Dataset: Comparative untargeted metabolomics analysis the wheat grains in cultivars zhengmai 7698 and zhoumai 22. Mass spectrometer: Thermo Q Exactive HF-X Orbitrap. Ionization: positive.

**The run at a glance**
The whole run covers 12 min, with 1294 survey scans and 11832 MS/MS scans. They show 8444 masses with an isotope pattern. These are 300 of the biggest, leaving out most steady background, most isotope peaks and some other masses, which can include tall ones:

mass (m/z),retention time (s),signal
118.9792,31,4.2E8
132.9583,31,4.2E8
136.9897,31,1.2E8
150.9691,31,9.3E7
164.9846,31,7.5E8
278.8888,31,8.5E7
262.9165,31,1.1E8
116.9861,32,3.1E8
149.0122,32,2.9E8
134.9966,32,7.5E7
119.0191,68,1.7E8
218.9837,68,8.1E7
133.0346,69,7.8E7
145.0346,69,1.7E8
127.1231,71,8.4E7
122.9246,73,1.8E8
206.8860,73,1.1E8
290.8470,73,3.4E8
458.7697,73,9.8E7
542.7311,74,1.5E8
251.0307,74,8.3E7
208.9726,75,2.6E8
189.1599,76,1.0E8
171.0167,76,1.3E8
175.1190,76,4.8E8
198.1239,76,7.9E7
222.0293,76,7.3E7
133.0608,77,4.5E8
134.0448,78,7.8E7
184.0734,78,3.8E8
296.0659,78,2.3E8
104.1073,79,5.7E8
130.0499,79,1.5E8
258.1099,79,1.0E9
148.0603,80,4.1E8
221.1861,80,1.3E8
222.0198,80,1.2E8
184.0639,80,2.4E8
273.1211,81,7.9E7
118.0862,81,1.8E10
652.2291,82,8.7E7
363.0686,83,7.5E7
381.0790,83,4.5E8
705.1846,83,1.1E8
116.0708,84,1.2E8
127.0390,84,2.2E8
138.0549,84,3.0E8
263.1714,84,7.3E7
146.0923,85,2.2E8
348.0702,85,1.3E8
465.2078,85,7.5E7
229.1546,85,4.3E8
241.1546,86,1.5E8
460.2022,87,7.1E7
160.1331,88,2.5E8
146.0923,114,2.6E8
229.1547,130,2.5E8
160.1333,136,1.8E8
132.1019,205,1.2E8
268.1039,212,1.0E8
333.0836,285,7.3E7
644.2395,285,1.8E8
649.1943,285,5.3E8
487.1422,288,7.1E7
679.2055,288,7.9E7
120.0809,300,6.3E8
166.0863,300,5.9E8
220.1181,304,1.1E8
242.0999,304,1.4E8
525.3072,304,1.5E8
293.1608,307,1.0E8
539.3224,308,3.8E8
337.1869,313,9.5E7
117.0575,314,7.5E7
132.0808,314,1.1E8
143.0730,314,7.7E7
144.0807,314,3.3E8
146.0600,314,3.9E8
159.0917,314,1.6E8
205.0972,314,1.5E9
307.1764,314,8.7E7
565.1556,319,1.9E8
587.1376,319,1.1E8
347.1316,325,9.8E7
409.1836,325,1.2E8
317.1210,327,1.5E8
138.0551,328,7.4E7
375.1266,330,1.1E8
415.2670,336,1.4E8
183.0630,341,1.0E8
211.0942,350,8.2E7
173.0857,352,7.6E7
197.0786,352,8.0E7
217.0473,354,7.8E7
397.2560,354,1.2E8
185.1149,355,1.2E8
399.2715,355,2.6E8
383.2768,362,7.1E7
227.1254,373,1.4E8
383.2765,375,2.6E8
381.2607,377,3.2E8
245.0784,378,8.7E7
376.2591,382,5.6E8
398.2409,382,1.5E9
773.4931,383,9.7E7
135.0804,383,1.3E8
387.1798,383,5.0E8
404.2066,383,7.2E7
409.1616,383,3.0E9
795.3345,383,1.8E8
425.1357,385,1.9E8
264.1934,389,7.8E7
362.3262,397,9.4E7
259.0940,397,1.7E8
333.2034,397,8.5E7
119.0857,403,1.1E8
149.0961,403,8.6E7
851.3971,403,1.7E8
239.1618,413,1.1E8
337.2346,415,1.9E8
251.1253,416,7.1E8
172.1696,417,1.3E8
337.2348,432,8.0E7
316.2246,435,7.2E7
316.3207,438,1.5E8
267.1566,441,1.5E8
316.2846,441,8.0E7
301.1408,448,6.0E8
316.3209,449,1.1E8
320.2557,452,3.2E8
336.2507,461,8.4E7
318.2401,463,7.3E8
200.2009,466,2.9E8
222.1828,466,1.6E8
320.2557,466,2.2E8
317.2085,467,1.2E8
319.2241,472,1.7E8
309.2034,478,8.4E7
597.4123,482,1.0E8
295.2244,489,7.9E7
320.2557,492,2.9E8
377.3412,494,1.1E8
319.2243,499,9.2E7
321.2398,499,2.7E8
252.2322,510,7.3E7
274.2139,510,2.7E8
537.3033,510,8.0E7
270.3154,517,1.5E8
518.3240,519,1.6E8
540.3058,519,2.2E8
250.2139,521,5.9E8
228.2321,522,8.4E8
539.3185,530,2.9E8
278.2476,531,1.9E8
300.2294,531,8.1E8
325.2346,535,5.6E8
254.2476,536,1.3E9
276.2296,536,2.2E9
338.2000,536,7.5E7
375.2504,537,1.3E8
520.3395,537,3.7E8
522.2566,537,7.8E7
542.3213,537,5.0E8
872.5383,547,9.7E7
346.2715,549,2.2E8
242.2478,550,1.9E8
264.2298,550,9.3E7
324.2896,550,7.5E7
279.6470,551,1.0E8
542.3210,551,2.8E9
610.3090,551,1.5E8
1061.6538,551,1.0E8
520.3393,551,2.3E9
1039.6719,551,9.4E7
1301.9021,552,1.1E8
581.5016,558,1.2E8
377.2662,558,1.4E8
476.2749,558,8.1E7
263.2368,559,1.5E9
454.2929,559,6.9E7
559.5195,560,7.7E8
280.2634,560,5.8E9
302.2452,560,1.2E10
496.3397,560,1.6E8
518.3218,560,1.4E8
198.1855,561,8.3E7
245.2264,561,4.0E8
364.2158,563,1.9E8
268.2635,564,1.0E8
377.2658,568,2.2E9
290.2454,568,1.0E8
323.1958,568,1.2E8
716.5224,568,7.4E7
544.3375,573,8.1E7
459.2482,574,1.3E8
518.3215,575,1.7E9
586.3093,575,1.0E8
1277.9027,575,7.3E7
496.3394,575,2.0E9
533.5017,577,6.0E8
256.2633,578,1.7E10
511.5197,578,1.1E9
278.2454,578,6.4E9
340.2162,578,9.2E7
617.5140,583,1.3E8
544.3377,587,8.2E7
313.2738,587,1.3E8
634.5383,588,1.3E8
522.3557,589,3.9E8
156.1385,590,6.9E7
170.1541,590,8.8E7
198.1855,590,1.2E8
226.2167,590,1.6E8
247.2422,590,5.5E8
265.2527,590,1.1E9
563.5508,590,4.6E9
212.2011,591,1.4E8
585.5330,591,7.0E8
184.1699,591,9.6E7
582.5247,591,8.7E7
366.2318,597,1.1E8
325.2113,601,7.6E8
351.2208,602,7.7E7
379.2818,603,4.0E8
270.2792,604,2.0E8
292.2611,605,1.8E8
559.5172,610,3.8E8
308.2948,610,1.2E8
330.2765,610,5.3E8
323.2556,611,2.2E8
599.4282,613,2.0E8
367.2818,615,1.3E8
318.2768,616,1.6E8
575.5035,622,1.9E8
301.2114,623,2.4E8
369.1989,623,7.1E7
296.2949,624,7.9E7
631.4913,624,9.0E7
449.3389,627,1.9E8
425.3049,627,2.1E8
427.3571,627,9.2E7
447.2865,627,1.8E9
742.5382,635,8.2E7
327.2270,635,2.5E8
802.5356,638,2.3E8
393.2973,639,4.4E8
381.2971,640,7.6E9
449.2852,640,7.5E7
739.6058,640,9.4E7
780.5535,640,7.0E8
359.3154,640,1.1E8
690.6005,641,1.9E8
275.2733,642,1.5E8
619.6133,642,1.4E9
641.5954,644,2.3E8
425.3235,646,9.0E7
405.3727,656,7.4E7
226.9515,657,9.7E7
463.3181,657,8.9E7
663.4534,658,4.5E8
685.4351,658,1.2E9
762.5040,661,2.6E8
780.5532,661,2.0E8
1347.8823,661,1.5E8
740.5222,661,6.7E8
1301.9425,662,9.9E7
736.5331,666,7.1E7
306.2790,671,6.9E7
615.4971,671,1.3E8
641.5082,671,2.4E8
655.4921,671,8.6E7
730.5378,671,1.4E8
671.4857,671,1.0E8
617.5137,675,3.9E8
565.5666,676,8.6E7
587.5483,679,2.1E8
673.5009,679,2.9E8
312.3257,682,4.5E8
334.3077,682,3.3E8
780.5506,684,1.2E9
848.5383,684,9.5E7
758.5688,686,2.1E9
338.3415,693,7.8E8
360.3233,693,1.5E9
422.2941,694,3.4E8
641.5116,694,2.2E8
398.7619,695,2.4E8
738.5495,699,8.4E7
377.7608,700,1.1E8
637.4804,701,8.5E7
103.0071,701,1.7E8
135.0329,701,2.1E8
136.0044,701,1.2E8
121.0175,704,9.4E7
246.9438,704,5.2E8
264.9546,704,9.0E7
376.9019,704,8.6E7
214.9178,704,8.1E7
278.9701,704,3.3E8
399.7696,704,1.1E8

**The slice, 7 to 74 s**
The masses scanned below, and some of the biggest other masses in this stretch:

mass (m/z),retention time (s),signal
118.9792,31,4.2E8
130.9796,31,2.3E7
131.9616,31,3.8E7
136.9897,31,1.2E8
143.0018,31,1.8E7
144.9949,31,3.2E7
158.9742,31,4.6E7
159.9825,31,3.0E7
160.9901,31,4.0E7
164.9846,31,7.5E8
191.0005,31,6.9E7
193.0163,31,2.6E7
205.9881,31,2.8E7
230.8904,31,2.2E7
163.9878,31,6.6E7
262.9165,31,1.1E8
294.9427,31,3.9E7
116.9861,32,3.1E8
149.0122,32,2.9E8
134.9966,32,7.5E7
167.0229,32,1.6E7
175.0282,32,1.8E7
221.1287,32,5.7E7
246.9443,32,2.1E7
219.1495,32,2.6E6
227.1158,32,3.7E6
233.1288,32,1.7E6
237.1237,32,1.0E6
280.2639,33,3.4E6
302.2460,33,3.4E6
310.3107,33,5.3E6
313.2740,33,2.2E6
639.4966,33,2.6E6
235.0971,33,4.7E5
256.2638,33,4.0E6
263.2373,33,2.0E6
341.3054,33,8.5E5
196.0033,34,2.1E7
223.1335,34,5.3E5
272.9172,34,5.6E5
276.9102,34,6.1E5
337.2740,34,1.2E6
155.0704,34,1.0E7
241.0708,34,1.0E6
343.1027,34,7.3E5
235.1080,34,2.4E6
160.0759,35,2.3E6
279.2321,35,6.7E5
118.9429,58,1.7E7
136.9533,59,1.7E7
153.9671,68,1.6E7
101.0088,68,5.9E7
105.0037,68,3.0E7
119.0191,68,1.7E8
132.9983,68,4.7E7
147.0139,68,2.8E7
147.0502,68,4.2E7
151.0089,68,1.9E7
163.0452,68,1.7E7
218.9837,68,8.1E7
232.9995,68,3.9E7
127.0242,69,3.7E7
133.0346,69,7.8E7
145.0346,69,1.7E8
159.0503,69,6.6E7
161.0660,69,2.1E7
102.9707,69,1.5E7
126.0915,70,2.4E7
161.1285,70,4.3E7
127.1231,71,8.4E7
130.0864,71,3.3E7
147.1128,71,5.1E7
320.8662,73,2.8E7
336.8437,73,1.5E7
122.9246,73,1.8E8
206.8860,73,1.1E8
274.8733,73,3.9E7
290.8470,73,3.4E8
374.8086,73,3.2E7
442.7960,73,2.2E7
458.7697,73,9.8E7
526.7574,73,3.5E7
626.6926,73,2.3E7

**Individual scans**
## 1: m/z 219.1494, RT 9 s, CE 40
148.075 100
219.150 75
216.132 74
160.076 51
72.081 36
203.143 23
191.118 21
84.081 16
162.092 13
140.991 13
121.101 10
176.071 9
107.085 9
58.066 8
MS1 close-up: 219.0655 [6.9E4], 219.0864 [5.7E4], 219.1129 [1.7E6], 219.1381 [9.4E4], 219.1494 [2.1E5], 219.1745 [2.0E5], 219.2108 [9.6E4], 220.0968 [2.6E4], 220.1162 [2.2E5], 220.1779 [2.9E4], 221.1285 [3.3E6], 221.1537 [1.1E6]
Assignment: Likely formula C13H18N2O ([M+H]+, ion C13H19N2O+). Estimated probability 0.91.
Possible structures for C13H18N2O [M+H]+ (probability): CCN1CC2CC(C1)c1cccc(=O)n1C2: 10%; other: 90%
Peak formulas, by exact mass: 219.150 = C13H19N2O+ (precursor); 191.118 = C11H15N2O+ loss of C2H4; 162.092 = C10H12NO+ loss of C3H7N; 160.076 = C10H10NO+ loss of C3H9N; 148.075 = C9H10NO+ loss of C4H9N; 121.101 = C9H13+ loss of C4H6N2O; 107.085 = C8H11+; 84.081 = C5H10N+; 72.081 = C4H10N+; 58.066 = C3H8N+

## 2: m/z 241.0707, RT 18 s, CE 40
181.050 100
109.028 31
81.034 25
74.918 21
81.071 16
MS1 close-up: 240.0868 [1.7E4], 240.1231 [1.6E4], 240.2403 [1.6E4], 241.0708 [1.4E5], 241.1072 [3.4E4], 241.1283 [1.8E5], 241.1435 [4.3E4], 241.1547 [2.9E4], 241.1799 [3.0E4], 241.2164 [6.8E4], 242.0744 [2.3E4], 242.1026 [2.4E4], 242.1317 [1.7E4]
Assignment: The ion is C11H13O6+. Estimated probability 0.92.
Possible structures for C11H12O6 [M+H]+ (probability): methyl 2-(3-acetyl-2-methoxy-6-oxopyran-4-yl)acetate, COC(=O)Cc1cc(=O)oc(OC)c1C(C)=O: 26%; COC1=CC(=O)C(COC(C)=O)=C(OC)C1=O: 5%; Fusarilactone B, COc1cc(=O)oc(C(C)=O)c1COC(C)=O: 4%; COC1=C(OC)C(=O)C(COC(C)=O)=CC1=O: 3%; other: 62%
Peak formulas, by exact mass: 181.050 = C9H9O4+ loss of C2H4O2; 109.028 = C6H5O2+; 81.071 = C6H9+; 81.034 = C5H5O+

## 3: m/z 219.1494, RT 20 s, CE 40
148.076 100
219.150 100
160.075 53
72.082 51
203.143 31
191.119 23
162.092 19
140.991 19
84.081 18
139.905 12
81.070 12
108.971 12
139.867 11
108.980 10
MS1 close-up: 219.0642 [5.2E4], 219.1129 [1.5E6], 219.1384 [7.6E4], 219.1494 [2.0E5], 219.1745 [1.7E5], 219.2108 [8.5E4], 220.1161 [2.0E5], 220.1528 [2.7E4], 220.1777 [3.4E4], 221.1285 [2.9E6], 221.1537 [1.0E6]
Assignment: Likely formula C13H18N2O ([M+H]+, ion C13H19N2O+). Estimated probability 0.92.
Possible structures for C13H18N2O [M+H]+ (probability): CCN1CC2CC(C1)c1cccc(=O)n1C2: 10%; other: 90%
Peak formulas, by exact mass: 219.150 = C13H19N2O+ (precursor); 191.119 = C11H15N2O+ loss of C2H4; 162.092 = C10H12NO+ loss of C3H7N; 160.075 = C10H10NO+ loss of C3H9N; 148.076 = C9H10NO+ loss of C4H9N; 84.081 = C5H10N+; 81.070 = C6H9+; 72.082 = C4H10N+

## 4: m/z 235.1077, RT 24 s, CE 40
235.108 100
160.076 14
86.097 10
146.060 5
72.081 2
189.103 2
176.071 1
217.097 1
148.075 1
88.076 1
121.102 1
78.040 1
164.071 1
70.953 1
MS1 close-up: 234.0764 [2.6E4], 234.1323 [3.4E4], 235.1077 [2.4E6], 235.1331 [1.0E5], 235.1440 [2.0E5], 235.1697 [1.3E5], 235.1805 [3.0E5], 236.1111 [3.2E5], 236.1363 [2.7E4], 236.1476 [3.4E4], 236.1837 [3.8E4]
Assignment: Likely formula C12H14N2O3 ([M+H]+, ion C12H15N2O3+). Estimated probability 0.89.
Possible structures for C12H14N2O3 [M+H]+ (probability): O=C(CO)NCCc1c[nH]c2ccc(O)cc12 (in silico): 5%; O=C(O)N1CC2CC(C1)c1cccc(=O)n1C2 (in silico): 3%; O=C(O)C1NCC2CC1Cn1c2cccc1=O (in silico): 3%; other: 89%
Peak formulas, by exact mass: 235.108 = C12H15N2O3+ (precursor); 189.103 = C11H13N2O+ loss of CH2O2; 176.071 = C10H10NO2+ loss of C2H5NO; 164.071 = C9H10NO2+ loss of C3H5NO; 160.076 = C10H10NO+ loss of C2H5NO2; 148.075 = C9H10NO+ loss of C3H5NO2; 146.060 = C9H8NO+ loss of C3H7NO2; 121.102 = C9H13+; 88.076 = C4H10NO+; 72.081 = C4H10N+

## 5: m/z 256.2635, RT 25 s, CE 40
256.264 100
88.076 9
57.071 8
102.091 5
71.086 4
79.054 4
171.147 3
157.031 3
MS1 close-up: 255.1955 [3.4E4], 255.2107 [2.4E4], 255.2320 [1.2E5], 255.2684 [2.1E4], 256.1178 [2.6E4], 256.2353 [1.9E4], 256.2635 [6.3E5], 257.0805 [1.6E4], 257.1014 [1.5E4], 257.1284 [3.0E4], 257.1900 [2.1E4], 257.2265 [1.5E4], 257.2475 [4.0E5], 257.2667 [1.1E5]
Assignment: [M+H]+ of C16H33NO; a weak lead is 4-Dodecylmorpholine, CCCCCCCCCCCCN1CCOCC1 or something close to it. Estimated probability 0.63.
Possible structures for C16H33NO [M+H]+ (probability): 4-Dodecylmorpholine, CCCCCCCCCCCCN1CCOCC1: 49%; Palmitamide, CCCCCCCCCCCCCCCC(N)=O: 12%; 4-(4-ethyldecyl)morpholine, CCCCCCC(CC)CCCN1CCOCC1: 3%; other: 36%
Peak formulas, by exact mass: 256.264 = C16H34NO+ (precursor); 102.091 = C5H12NO+; 88.076 = C4H10NO+; 79.054 = C6H7+; 71.086 = C5H11+; 57.071 = C4H9+

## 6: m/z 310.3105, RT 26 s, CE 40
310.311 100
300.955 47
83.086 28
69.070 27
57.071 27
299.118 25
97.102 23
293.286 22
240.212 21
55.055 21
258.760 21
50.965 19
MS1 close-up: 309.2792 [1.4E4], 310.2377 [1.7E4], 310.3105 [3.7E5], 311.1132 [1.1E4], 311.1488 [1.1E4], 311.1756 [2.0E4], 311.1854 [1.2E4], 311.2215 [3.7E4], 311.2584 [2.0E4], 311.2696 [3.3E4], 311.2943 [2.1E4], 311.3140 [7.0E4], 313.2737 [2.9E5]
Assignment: Best ion formula, uncertain: C20H40NO+. Estimated probability 0.85.
Peak formulas, by exact mass: 310.311 = C20H40NO+ (precursor); 293.286 = C20H37O+ loss of NH3; 97.102 = C7H13+; 83.086 = C6H11+; 69.070 = C5H9+; 57.071 = C4H9+; 55.055 = C4H7+

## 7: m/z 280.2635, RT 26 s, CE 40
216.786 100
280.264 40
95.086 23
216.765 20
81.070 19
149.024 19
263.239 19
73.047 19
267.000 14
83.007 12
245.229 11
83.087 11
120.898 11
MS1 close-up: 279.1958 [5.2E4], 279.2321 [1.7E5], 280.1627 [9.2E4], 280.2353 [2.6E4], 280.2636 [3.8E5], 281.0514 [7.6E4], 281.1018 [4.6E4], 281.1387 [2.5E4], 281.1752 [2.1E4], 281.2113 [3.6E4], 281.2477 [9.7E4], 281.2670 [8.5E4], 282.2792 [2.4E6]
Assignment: The ion is C18H34NO+. A better scan would help confirm this. Some main peaks are unassigned, so the spectrum may be mixed.

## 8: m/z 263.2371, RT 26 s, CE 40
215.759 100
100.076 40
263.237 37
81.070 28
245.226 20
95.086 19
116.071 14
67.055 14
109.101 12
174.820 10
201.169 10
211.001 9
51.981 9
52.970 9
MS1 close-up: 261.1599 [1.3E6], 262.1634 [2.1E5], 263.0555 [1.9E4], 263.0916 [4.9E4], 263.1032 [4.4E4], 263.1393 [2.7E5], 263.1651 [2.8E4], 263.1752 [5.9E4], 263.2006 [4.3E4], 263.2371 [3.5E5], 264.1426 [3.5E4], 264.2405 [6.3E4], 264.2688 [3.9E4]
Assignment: Appears at about the same time as scan 7, and together they fit one molecule, C18H33NO, as [M+H]+ there and [M+H-NH3]+ here. That would make the ion C18H31O+.

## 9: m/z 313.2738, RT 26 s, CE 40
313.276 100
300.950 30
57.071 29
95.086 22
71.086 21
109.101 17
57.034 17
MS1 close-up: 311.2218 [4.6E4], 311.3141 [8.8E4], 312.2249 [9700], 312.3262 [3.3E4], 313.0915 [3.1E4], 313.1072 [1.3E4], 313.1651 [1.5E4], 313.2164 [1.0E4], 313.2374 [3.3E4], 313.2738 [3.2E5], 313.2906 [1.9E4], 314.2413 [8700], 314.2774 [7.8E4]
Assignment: The ion is C19H37O3+. Estimated probability 1.00.
Peak formulas, by exact mass: 313.276 = C19H37O3+ (precursor); 109.101 = C8H13+; 95.086 = C7H11+; 71.086 = C5H11+; 57.071 = C4H9+; 57.034 = C3H5O+

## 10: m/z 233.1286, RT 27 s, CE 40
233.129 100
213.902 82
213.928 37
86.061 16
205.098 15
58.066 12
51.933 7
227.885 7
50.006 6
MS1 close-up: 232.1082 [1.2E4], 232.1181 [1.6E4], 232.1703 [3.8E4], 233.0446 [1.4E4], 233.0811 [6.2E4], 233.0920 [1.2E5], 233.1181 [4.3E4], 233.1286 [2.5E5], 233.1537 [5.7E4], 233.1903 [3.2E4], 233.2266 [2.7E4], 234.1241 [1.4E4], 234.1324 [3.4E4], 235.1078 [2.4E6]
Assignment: The ion is C13H17N2O2+. A better scan would help confirm this. The spectrum may be mixed.

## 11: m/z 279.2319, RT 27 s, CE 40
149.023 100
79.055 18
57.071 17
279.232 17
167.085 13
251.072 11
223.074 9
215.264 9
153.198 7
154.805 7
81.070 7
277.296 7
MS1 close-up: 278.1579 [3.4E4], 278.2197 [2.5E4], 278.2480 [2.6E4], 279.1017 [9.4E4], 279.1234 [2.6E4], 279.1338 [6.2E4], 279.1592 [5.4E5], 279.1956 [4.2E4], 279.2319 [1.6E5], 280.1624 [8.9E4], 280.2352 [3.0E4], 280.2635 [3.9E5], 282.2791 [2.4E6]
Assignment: The ion is C18H31O2+. A better scan would help confirm this. Some main peaks are unassigned, so the spectrum may be mixed. The spectrum may be mixed.

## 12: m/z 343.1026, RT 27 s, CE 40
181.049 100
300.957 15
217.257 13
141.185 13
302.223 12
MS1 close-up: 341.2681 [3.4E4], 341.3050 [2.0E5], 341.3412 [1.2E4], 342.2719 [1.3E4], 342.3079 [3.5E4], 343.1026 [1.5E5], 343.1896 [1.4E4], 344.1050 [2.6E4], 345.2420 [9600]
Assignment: Best ion formula, uncertain: C15H19O9+. A better scan would help confirm this. Estimated probability 0.87.
Peak formulas, by exact mass: 181.049 = C9H9O4+

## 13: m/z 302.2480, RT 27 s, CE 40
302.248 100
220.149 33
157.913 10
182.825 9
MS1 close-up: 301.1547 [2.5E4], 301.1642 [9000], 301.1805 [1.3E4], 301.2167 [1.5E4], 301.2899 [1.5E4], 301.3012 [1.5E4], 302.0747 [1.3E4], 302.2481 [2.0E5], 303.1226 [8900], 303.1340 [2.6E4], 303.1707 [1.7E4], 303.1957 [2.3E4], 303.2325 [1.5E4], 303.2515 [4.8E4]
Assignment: Appears at about the same time as scan 7, and the two masses fit one molecule, C18H33NO, as [M+H]+ there and [M+Na]+ here. Going by this scan only: Best ion formula, uncertain: C20H32NO+.

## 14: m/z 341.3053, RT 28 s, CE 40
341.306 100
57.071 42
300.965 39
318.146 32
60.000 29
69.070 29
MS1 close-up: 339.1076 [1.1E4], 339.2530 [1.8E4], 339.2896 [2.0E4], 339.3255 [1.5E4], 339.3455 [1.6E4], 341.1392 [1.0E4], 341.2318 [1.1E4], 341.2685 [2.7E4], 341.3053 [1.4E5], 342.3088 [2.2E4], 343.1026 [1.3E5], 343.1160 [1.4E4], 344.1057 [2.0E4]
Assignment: The ion is C21H41O3+.

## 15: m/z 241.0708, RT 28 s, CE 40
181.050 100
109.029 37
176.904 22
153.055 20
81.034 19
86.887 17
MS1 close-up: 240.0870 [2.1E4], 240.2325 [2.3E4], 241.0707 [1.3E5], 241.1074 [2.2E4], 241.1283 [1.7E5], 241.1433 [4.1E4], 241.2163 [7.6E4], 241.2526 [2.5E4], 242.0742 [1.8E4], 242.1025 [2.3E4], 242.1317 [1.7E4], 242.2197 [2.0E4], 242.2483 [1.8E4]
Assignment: Best ion formula, uncertain: C11H13O6+. Estimated probability 0.78. The spectrum may be mixed.
Peak formulas, by exact mass: 181.050 = C9H9O4+ loss of C2H4O2; 153.055 = C8H9O3+ loss of C3H4O3; 109.029 = C6H5O2+; 81.034 = C5H5O+

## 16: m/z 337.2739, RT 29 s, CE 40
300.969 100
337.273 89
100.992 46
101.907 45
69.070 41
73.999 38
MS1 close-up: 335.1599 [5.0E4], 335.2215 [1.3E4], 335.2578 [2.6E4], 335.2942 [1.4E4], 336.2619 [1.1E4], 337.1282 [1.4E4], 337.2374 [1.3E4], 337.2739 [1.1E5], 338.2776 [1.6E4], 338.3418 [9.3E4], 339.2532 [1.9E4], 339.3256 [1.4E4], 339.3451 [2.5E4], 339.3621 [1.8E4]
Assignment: Best ion formula, uncertain: C21H37O3+. A better scan would help confirm this. Some main peaks are unassigned, so the spectrum may be mixed.

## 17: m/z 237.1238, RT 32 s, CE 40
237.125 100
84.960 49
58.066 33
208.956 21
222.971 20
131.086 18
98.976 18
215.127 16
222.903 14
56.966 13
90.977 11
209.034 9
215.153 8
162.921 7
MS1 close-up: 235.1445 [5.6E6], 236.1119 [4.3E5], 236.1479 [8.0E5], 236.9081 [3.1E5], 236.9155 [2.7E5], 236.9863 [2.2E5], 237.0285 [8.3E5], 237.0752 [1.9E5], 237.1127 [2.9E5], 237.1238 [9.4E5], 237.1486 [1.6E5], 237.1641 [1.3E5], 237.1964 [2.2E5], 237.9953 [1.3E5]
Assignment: Best ion formula, uncertain: C12H17N2O3+. This ion alone may not settle the call. The spectrum may be mixed.

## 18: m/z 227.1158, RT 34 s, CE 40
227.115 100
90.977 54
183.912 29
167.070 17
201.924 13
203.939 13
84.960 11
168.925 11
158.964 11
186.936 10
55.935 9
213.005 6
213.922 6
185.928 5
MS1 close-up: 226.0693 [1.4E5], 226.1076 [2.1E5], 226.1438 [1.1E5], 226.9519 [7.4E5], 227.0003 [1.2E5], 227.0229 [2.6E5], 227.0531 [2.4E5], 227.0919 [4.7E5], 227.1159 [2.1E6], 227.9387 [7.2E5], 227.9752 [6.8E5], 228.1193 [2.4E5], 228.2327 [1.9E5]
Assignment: Reads as inorganic or metal-containing ion. A better scan would help confirm this. Estimated probability 0.78. The spectrum may be mixed.

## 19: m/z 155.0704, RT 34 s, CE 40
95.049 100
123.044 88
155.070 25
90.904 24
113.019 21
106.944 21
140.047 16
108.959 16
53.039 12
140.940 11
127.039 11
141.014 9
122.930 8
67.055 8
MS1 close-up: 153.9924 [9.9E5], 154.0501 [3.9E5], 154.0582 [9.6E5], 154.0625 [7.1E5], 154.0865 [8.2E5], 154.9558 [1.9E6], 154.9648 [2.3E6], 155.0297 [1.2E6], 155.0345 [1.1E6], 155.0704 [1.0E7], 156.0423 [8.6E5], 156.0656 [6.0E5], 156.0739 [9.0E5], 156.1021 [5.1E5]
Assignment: The ion is C8H11O3+. Possibly formed in the source. Estimated probability 1.00.
Peak formulas, by exact mass: 155.070 = C8H11O3+ (precursor); 140.047 = C7H8O3+•; 127.039 = C6H7O3+ loss of C2H4; 123.044 = C7H7O2+ loss of CH4O; 95.049 = C6H7O+ loss of C2H4O2; 67.055 = C5H7+ loss of C3H4O3; 53.039 = C4H5+

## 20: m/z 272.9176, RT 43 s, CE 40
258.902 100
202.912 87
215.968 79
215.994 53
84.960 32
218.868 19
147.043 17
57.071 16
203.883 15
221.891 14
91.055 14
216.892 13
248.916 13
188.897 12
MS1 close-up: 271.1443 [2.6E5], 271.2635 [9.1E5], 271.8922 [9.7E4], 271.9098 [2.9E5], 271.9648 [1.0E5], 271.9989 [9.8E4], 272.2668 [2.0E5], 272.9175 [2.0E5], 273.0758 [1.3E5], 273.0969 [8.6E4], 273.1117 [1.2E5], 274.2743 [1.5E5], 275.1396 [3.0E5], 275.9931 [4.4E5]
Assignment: Reads as inorganic or metal-containing ion. Estimated probability 0.65. The spectrum may be mixed.

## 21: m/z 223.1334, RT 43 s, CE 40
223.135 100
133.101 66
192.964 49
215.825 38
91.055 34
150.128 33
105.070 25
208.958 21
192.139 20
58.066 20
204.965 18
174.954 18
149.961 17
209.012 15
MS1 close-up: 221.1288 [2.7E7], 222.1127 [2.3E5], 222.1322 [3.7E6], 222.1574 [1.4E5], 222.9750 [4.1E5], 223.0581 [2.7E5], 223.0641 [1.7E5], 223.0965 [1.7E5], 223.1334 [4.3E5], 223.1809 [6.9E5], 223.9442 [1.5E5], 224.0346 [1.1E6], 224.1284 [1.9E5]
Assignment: Likely formula C13H18O3 ([M+H]+, ion C13H19O3+). The spectrum may be mixed.

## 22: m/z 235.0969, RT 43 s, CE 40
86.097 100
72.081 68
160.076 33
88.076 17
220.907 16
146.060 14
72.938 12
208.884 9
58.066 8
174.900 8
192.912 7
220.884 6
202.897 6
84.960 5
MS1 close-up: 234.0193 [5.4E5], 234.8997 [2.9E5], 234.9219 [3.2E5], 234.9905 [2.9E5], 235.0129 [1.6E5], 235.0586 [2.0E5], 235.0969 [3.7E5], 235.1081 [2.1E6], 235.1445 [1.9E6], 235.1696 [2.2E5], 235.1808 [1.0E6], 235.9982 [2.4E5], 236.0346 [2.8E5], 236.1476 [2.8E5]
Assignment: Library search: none. Formula: undetermined. Small ions: 88.076 C4H10NO+, 86.097 C5H12N+, 72.081 C4H10N+, 58.066 C3H8N+. Commonly read as 86.097 (leucine or isoleucine immonium), though other structures fit. The spectrum may be mixed.

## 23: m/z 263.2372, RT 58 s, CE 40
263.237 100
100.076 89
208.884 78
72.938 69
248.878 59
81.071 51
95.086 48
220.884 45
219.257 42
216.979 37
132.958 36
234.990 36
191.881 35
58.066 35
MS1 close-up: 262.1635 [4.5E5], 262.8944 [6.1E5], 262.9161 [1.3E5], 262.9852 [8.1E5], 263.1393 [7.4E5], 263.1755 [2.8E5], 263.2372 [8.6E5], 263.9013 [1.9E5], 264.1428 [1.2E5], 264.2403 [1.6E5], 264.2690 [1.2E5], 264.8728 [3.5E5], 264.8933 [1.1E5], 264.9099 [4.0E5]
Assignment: This mass peaks at the same time as that of scan 7, and together they fit one molecule, C18H33NO, as [M+H]+ there and [M+H-NH3]+ here. So this ion is probably C18H31O+.

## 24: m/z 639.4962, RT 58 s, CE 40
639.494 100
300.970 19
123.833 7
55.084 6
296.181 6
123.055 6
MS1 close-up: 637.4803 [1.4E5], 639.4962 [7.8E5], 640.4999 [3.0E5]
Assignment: Best ion formula, uncertain: C39H68NaO5+. This ion alone may not settle the call.

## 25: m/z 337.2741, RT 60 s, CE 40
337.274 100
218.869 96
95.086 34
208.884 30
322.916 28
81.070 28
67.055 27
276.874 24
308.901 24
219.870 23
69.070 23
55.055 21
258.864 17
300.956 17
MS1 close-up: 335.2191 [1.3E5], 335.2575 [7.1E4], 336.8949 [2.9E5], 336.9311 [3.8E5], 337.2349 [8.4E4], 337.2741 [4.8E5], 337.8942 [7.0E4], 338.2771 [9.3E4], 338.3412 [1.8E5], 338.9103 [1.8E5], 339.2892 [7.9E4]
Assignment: Best ion formula, uncertain: C21H37O3+. The spectrum may be mixed.

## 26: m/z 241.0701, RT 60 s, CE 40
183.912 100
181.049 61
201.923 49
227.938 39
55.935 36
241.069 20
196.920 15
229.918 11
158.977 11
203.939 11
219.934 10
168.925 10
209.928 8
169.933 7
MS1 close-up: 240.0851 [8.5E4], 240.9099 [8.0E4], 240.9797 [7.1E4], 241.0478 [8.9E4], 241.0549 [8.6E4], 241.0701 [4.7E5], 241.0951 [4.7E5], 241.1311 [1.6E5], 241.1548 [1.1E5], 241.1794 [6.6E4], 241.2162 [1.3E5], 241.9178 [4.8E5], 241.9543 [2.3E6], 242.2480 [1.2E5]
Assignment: Reads as inorganic or metal-containing ion. Estimated probability 0.80. The spectrum may be mixed.

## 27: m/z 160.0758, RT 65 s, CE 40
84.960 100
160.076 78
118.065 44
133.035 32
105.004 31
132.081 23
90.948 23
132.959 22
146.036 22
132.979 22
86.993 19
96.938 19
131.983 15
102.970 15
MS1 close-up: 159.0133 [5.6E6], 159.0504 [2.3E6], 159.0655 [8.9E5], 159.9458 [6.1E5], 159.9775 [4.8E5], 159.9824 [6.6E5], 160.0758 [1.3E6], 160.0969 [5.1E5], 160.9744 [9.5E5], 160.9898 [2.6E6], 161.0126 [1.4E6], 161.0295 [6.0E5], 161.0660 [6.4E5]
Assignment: Best ion formula, uncertain: C10H10NO+. Possibly formed in the source. Some main peaks are unassigned, so the spectrum may be mixed. The spectrum may be mixed.

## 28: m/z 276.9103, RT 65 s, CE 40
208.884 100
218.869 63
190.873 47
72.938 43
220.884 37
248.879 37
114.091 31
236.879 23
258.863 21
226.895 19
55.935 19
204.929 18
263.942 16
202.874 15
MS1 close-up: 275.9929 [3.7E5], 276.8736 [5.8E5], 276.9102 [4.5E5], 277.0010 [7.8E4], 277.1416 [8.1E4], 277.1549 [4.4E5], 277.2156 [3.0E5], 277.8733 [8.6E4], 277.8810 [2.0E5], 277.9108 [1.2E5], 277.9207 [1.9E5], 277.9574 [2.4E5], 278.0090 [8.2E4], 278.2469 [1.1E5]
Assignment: Reads as inorganic or metal-containing ion. Estimated probability 0.80. The spectrum may be mixed.

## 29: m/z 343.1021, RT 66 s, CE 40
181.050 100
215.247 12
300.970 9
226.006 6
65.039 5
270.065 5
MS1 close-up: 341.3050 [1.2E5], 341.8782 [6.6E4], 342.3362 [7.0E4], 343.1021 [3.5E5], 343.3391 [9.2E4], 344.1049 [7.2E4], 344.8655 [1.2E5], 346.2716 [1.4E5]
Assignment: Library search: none. Formula candidates: C15H19O9+ 0.67. Assuming C15H19O9+: assigned product ions: 181.050 C9H9O4+, 65.039 C5H5+. Mass differences fit C6H10O5 to 181.050.

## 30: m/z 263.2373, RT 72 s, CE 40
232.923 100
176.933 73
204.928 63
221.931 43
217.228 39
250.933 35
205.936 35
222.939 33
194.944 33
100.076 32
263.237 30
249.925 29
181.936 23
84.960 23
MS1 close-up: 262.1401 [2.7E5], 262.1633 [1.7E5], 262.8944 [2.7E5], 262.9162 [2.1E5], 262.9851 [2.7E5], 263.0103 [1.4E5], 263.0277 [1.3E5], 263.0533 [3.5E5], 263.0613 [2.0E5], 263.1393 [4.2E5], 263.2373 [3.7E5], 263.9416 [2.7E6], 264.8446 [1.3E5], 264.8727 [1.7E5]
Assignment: This mass peaks at the same time as that of scan 7, and together they fit one molecule, C18H33NO, as [M+H]+ there and [M+H-NH3]+ here. From this scan alone: Reads as inorganic or metal-containing ion. Estimated probability 0.80. The spectrum may be mixed.

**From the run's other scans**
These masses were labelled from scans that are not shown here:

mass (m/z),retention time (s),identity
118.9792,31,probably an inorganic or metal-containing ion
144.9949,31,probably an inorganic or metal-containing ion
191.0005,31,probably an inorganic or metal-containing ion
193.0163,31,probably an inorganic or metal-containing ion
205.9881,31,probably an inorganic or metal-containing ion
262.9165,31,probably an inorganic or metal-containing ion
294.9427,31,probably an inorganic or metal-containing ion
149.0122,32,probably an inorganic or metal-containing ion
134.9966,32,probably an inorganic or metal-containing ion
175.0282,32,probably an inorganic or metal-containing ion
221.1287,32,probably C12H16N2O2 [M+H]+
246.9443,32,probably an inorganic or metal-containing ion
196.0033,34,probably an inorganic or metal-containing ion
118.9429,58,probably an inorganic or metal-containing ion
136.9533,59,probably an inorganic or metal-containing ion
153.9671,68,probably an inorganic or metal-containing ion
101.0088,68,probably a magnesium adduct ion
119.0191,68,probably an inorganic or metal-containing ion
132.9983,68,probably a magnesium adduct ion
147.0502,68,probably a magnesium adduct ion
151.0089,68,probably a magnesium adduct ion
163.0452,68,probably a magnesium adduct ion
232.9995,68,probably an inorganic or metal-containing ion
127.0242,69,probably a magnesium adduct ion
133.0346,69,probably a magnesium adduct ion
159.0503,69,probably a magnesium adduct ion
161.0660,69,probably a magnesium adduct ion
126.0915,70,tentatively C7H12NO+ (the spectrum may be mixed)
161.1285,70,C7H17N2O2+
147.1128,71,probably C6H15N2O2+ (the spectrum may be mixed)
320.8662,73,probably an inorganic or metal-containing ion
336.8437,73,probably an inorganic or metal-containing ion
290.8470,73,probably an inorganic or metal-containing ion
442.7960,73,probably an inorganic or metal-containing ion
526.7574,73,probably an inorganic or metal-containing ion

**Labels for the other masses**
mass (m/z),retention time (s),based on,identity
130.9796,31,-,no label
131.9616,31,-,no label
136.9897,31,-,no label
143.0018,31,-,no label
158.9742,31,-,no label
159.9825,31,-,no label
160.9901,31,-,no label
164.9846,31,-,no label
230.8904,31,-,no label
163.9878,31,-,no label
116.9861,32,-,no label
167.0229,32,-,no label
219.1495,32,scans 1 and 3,probably C13H18N2O [M+H]+
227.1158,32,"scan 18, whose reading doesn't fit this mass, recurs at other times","no label (perhaps background, or a peak's tail)"
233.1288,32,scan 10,probably C13H17N2O2+ (the spectrum may be mixed)
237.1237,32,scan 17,tentatively C12H17N2O3+ (the spectrum may be mixed)
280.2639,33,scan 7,"probably C18H34NO+ (the spectrum may be mixed), which with 302.2460 and 263.2373 fits [M+H]+ of C18H33NO"
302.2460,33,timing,probably [M+Na]+ of the molecule that gives 280.2639 (C18H33NO)
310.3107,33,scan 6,tentatively C20H40NO+
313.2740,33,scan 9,C19H37O3+
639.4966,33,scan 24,tentatively C39H68NaO5+
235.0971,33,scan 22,no label
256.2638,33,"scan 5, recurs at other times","tentatively 4-Dodecylmorpholine or an isomer, C16H33NO [M+H]+, usually a lab contaminant (perhaps background, or a peak's tail)"
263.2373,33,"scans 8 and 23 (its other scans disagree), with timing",probably [M+H-NH3]+ of the molecule that gives 280.2639 (C18H33NO)
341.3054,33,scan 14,probably C21H41O3+
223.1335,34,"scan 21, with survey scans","probably an isotope peak of 221.1287, and not the ion that its scan alone suggests"
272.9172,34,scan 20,probably an inorganic or metal-containing ion
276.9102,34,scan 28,probably an inorganic or metal-containing ion
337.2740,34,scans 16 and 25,tentatively C21H37O3+ (the spectrum may be mixed)
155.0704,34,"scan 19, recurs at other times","C8H11O3+ (perhaps background, or a peak's tail)"
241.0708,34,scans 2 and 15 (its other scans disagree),C11H13O6+
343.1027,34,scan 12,tentatively C15H19O9+
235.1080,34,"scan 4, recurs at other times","probably C12H14N2O3 [M+H]+ (perhaps background, or a peak's tail)"
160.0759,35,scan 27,tentatively C10H10NO+ (the spectrum may be mixed)
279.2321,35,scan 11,probably C18H31O2+ (the spectrum may be mixed)
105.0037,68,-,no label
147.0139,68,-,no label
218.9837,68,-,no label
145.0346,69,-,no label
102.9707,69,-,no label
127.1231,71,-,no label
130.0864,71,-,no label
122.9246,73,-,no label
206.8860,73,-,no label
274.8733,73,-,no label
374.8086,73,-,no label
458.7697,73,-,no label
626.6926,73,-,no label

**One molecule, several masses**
- At 33 s, 3 masses probably come from one molecule, C18H33NO: 280.2639 [M+H]+, 302.2460 [M+Na]+ and 263.2373 [M+H-NH3]+.